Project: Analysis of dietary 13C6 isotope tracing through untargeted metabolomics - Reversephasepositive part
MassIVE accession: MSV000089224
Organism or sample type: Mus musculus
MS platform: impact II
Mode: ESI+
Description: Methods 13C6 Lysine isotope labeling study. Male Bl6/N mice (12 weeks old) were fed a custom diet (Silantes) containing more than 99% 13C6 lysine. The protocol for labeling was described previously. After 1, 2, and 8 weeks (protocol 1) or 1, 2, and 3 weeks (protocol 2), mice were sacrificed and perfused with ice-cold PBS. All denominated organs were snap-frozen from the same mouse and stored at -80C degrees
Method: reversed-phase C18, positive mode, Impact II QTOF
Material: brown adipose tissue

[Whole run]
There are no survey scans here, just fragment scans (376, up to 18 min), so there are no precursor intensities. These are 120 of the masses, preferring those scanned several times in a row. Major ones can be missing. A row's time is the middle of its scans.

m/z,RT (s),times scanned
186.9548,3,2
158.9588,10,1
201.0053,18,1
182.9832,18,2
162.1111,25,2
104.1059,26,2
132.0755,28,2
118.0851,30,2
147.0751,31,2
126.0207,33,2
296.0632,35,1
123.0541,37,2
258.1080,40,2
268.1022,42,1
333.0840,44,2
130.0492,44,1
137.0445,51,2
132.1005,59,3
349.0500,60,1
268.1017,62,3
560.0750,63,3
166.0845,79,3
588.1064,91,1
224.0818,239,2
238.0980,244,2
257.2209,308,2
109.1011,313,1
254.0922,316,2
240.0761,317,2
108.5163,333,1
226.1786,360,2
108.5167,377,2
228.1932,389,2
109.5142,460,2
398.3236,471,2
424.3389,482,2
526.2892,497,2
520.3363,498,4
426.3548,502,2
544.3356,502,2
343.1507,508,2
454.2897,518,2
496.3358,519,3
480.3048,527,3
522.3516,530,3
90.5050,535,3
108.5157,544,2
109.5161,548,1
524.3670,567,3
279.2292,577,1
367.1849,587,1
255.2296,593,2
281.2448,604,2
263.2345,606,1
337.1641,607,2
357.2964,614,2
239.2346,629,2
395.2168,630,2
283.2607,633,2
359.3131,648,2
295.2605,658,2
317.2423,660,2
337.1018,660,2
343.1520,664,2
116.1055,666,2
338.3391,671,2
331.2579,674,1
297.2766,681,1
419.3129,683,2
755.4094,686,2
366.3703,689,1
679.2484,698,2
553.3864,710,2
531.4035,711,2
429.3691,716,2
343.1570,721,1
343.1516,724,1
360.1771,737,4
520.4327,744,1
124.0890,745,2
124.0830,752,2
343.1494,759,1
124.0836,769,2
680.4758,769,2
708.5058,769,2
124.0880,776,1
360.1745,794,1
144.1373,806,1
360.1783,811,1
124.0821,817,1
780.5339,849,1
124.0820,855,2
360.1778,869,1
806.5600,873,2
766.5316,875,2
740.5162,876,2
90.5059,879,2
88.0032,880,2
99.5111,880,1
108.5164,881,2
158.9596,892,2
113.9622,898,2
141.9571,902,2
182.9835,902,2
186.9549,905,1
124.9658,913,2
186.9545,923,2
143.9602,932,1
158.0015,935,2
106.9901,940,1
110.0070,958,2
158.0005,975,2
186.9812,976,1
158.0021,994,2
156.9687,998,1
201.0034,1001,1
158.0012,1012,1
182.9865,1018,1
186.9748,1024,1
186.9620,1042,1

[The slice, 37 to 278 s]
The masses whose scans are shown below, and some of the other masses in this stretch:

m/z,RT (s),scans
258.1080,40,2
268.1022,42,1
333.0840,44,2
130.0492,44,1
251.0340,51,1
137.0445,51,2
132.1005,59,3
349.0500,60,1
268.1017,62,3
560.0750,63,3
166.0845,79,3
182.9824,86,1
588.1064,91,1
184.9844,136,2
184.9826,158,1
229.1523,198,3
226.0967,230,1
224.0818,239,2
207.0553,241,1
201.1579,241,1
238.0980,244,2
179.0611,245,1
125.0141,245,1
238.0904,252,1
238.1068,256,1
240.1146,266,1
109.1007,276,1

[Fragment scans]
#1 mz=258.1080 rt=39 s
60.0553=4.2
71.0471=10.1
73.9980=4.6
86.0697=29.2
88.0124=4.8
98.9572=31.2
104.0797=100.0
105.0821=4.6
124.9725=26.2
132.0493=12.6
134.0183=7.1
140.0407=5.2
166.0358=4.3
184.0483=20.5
Composition C8H21NO6P+; not identified further. A better scan would help confirm this. Much of the strong signal is not assigned to this ion.

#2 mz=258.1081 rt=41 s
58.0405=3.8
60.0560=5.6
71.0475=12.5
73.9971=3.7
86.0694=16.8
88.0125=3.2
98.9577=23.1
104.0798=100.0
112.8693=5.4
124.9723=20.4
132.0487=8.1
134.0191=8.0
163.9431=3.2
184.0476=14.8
Ion formula probably C8H21NO6P+. A better scan would help confirm this. Much of the strong signal is not assigned to this ion.

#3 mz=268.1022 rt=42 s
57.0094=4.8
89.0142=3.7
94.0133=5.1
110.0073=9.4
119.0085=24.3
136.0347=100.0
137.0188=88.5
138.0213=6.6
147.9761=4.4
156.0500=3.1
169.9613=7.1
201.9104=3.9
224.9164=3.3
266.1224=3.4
[M+H]+ of C10H13N5O4, probably Adenosine, Nc1ncnc2c1ncn2C1OC(CO)C(O)C1O. A better scan would help confirm this. Confidence 0.78.
Ranked candidates for C10H13N5O4 [M+H]+: Adenosine, Nc1ncnc2c1ncn2C1OC(CO)C(O)C1O 78%; something else 22%
Peak assignments: 94.0133 = CH4NO4+; 119.0085 = C2H3N2O4+

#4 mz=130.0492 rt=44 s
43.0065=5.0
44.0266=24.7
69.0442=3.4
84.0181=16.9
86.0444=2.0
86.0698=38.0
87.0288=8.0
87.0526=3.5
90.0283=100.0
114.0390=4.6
Ion formula probably C5H8NO3+. Much of the strong signal is not assigned to this ion.

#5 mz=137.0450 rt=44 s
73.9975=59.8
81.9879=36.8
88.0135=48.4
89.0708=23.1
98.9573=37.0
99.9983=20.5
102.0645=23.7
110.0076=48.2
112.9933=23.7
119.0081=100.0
Ion formula probably C5H5N4O+.

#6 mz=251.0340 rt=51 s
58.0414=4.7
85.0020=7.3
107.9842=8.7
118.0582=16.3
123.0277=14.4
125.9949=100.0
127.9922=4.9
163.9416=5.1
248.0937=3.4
Ion formula probably C4H15N2O6S2+. A better scan would help confirm this. Much of the strong signal is not assigned to this ion.

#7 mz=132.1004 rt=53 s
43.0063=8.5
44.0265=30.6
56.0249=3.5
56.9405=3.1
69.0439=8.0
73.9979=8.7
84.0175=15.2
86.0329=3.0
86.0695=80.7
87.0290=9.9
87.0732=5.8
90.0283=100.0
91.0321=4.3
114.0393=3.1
Composition C6H14NO2+; not identified further. A better scan would help confirm this. Much of the strong signal is not assigned to this ion.

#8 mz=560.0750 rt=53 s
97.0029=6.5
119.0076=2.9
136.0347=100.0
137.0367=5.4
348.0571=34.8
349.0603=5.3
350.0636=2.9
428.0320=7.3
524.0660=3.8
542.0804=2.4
Adenosine 5'-diphosphoribose, Nc1ncnc2c1ncn2C1OC(COP(=O)(O)OP(=O)(O)OCC(O)C(O)C(O)C=O)C(O)C1O or a close isomer (C15H23N5O14P2, [M+H]+). A better scan would help confirm this. Confidence 0.93.
Ranked candidates for C15H23N5O14P2 [M+H]+: Adenosine 5'-diphosphoribose, Nc1ncnc2c1ncn2C1OC(COP(=O)(O)OP(=O)(O)OCC2OC(O)C(O)C2O)C(O)C1O 12%; something else 88%
Peak assignments: 97.0029 = C3HN2O2+

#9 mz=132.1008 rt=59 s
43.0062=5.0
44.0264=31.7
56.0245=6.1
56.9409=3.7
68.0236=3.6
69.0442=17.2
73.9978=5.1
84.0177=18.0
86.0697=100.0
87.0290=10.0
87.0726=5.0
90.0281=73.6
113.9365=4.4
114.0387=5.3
Ion formula probably C6H14NO2+. A better scan would help confirm this. Much of the strong signal is not assigned to this ion.

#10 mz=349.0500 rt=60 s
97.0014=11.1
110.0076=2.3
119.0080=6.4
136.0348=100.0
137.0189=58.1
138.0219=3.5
Ion formula probably C10H14N4O8P+. A better scan would help confirm this. Confidence 0.67.
Ranked candidates for C10H13N4O8P [M+H]+: Inosine-5'-monophosphate, O=c1nc[nH]c2c1ncn2C1OC(COP(=O)(O)O)C(O)C1O 43%; something else 57%
Peak assignments: 119.0080 = C2H3N2O4+; 137.0189 = C2H5N2O5+

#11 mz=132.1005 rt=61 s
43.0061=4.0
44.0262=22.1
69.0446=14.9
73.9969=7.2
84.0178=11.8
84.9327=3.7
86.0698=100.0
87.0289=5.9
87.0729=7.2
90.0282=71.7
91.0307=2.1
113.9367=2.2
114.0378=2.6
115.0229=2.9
Ion formula probably C6H14NO2+. A better scan would help confirm this. Much of the strong signal is not assigned to this ion.

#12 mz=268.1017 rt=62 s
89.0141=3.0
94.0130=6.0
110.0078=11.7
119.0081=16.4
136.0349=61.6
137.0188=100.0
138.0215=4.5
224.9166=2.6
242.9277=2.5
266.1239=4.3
Composition C10H14N5O4+; not identified further. A better scan would help confirm this. Much of the strong signal is not assigned to this ion.

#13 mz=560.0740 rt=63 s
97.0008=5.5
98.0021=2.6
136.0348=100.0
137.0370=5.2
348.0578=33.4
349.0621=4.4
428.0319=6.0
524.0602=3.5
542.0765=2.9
[M+H]+ of C15H23N5O14P2; probably Adenosine 5'-diphosphoribose, Nc1ncnc2c1ncn2C1OC(COP(=O)(O)OP(=O)(O)OCC(O)C(O)C(O)C=O)C(O)C1O or a near isomer. Confidence 0.90. Class: Purine nucleotides. A better scan would help confirm this.
Ranked candidates for C15H23N5O14P2 [M+H]+: Adenosine 5'-diphosphoribose, Nc1ncnc2c1ncn2C1OC(COP(=O)(O)OP(=O)(O)OCC2OC(O)C(O)C2O)C(O)C1O 11%; something else 89%

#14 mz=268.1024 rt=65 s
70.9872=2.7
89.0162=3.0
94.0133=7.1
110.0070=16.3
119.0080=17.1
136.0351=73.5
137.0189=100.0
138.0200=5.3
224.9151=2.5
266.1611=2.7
Composition C10H14N5O4+; not identified further. A better scan would help confirm this. Much of the strong signal is not assigned to this ion.

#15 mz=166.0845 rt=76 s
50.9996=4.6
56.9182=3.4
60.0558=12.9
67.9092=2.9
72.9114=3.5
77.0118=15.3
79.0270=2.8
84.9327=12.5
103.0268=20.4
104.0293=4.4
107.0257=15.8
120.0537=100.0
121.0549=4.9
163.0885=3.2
Ion formula probably C9H12NO2+. A better scan would help confirm this. Much of the strong signal is not assigned to this ion.

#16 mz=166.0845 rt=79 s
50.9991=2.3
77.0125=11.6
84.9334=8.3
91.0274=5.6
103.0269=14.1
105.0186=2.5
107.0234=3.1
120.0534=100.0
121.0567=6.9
Ion formula probably C9H12NO2+. A better scan would help confirm this. Much of the strong signal is not assigned to this ion.

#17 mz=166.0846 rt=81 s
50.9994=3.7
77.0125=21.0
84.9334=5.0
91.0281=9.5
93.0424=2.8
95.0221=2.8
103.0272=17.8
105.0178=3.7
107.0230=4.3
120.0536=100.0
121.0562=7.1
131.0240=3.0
Ion formula probably C9H12NO2+. A better scan would help confirm this. Much of the strong signal is not assigned to this ion.

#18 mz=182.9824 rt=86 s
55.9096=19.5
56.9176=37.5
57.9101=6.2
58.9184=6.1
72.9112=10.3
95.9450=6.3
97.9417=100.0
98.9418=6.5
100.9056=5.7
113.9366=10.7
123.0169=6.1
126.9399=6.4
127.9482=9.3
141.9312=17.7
Reads as inorganic or metal-containing ion. Confidence 0.80.

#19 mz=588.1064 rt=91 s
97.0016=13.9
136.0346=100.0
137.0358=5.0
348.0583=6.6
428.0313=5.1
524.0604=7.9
Tentatively CCOC1OC(COP(=O)(O)OP(=O)(O)OCC2OC(n3cnc4c(N)ncnc43)C(O)C2O)C(O)C1O or a related isomer (C17H27N5O14P2, [M+H]+). A better scan would help confirm this. Confidence 0.57.

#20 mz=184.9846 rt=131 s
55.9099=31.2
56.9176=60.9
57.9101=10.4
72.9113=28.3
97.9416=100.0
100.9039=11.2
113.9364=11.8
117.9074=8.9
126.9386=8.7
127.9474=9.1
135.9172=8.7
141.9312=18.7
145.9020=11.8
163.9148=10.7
Reads as inorganic or metal-containing ion. Confidence 0.80.

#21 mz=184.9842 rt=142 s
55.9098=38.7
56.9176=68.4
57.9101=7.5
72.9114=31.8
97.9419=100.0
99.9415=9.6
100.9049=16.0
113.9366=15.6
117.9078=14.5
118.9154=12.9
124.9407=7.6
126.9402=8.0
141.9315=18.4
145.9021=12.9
Reads as inorganic or metal-containing ion. Confidence 0.80.

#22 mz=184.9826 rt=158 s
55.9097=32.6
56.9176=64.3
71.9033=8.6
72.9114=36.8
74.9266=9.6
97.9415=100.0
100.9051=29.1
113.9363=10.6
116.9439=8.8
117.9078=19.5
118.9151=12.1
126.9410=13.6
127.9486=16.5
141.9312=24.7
Reads as inorganic or metal-containing ion. Confidence 0.80.

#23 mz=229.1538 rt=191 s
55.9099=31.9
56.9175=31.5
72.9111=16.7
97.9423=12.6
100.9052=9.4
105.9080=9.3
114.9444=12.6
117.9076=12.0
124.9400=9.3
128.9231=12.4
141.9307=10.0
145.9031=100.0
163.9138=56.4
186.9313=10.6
Ion formula probably C11H21N2O3+. A better scan would help confirm this. Much of the strong signal is not assigned to this ion.

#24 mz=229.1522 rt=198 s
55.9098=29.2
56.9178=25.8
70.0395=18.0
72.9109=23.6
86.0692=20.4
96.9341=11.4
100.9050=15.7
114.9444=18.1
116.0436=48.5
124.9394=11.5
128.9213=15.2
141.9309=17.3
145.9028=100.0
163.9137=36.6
Ion formula probably C11H21N2O3+. A better scan would help confirm this. Much of the strong signal is not assigned to this ion.

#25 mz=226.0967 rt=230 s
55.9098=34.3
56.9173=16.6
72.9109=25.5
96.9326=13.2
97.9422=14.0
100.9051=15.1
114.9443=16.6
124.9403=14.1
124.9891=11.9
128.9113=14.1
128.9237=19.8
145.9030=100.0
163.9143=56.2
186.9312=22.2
Ion formula probably C12H17ClNO+. A better scan would help confirm this. Much of the strong signal is not assigned to this ion.

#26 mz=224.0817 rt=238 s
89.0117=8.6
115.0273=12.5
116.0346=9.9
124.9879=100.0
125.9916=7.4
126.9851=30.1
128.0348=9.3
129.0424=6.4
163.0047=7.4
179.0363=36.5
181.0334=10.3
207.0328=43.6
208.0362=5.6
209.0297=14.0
Composition C12H15ClNO+; not identified further. A better scan would help confirm this. Much of the strong signal is not assigned to this ion.

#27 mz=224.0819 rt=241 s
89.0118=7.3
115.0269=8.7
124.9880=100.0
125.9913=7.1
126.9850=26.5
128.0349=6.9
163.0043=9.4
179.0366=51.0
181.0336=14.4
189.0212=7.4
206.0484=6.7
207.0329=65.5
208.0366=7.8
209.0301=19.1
Composition C12H15ClNO+; not identified further. A better scan would help confirm this. Much of the strong signal is not assigned to this ion.

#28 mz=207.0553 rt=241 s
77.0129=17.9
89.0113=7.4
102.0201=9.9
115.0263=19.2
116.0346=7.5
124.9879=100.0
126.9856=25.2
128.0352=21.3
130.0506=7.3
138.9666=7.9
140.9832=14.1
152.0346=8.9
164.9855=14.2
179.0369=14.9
Ion formula probably C12H12ClO+. A better scan would help confirm this. Much of the strong signal is not assigned to this ion.

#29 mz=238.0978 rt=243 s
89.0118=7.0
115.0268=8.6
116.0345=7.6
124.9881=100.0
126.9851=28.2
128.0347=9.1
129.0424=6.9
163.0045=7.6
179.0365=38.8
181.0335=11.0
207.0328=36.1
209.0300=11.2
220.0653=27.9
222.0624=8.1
Composition C13H17ClNO+; not identified further. A better scan would help confirm this. Much of the strong signal is not assigned to this ion.

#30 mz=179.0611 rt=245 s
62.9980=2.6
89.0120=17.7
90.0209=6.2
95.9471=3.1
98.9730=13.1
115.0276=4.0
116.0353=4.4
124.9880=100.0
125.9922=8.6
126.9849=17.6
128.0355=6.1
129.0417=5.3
Composition C11H12Cl+; not identified further. A better scan would help confirm this. Much of the strong signal is not assigned to this ion.

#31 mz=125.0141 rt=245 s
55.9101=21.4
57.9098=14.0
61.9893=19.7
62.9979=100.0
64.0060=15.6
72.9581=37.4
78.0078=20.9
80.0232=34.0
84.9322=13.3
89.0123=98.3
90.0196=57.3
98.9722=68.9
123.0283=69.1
Ion formula probably C7H6Cl+. A better scan would help confirm this. Much of the strong signal is not assigned to this ion.

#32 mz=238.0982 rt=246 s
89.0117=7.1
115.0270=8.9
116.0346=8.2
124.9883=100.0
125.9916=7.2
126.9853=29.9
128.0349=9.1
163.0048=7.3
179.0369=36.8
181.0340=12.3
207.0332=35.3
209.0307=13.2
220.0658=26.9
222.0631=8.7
Ion formula probably C13H17ClNO+. A better scan would help confirm this. Much of the strong signal is not assigned to this ion.

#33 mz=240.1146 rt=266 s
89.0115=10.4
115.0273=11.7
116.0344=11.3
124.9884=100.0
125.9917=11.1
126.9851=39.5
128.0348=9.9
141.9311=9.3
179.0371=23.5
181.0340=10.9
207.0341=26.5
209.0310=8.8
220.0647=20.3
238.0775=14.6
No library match. No confident formula.

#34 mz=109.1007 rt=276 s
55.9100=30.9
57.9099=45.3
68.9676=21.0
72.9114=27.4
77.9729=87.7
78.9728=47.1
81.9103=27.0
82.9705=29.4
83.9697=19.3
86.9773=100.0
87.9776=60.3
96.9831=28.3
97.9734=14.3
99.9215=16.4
Ion formula probably C8H13+. This ion alone may not settle the call. Much of the strong signal is not assigned to this ion.

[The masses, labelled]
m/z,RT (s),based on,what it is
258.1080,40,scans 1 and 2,probably C8H21NO6P+ (the spectrum may be mixed)
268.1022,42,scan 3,"likely Adenosine, C10H13N5O4 [M+H]+"
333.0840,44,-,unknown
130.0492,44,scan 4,tentatively C5H8NO3+ (the spectrum may be mixed)
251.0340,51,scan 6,tentatively C4H15N2O6S2+ (the spectrum may be mixed)
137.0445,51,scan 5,tentatively C5H5N4O+
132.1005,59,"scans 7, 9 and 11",probably C6H14NO2+ (the spectrum may be mixed)
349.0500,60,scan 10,tentatively C10H14N4O8P+
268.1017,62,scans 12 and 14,probably C10H14N5O4+ (the spectrum may be mixed)
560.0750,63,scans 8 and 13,"likely Adenosine 5'-diphosphoribose or an isomer, C15H23N5O14P2 [M+H]+"
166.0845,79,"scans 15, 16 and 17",tentatively C9H12NO2+ (the spectrum may be mixed)
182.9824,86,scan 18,probably an inorganic or metal-containing ion
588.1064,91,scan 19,"tentatively CCOC1OC(COP(=O)(O)OP(=O)(O)OCC2OC(n3cnc4c(N)ncnc43)C(O)C2O)C(O)C1O or an isomer, C17H27N5O14P2 [M+H]+"
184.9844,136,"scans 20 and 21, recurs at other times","probably an inorganic or metal-containing ion (perhaps background, or a peak's tail)"
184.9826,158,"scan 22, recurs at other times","probably an inorganic or metal-containing ion (perhaps background, or a peak's tail)"
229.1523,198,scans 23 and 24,tentatively C11H21N2O3+ (the spectrum may be mixed)
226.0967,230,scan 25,tentatively C12H17ClNO+ (the spectrum may be mixed)
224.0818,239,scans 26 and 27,probably C12H15ClNO+ (the spectrum may be mixed)
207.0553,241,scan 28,tentatively C12H12ClO+ (the spectrum may be mixed)
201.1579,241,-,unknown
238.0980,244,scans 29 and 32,probably C13H17ClNO+ (the spectrum may be mixed)
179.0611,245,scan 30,probably C11H12Cl+ (the spectrum may be mixed)
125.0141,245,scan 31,tentatively C7H6Cl+ (the spectrum may be mixed)
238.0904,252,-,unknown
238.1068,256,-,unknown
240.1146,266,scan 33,unknown
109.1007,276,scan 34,tentatively C8H13+ (the spectrum may be mixed)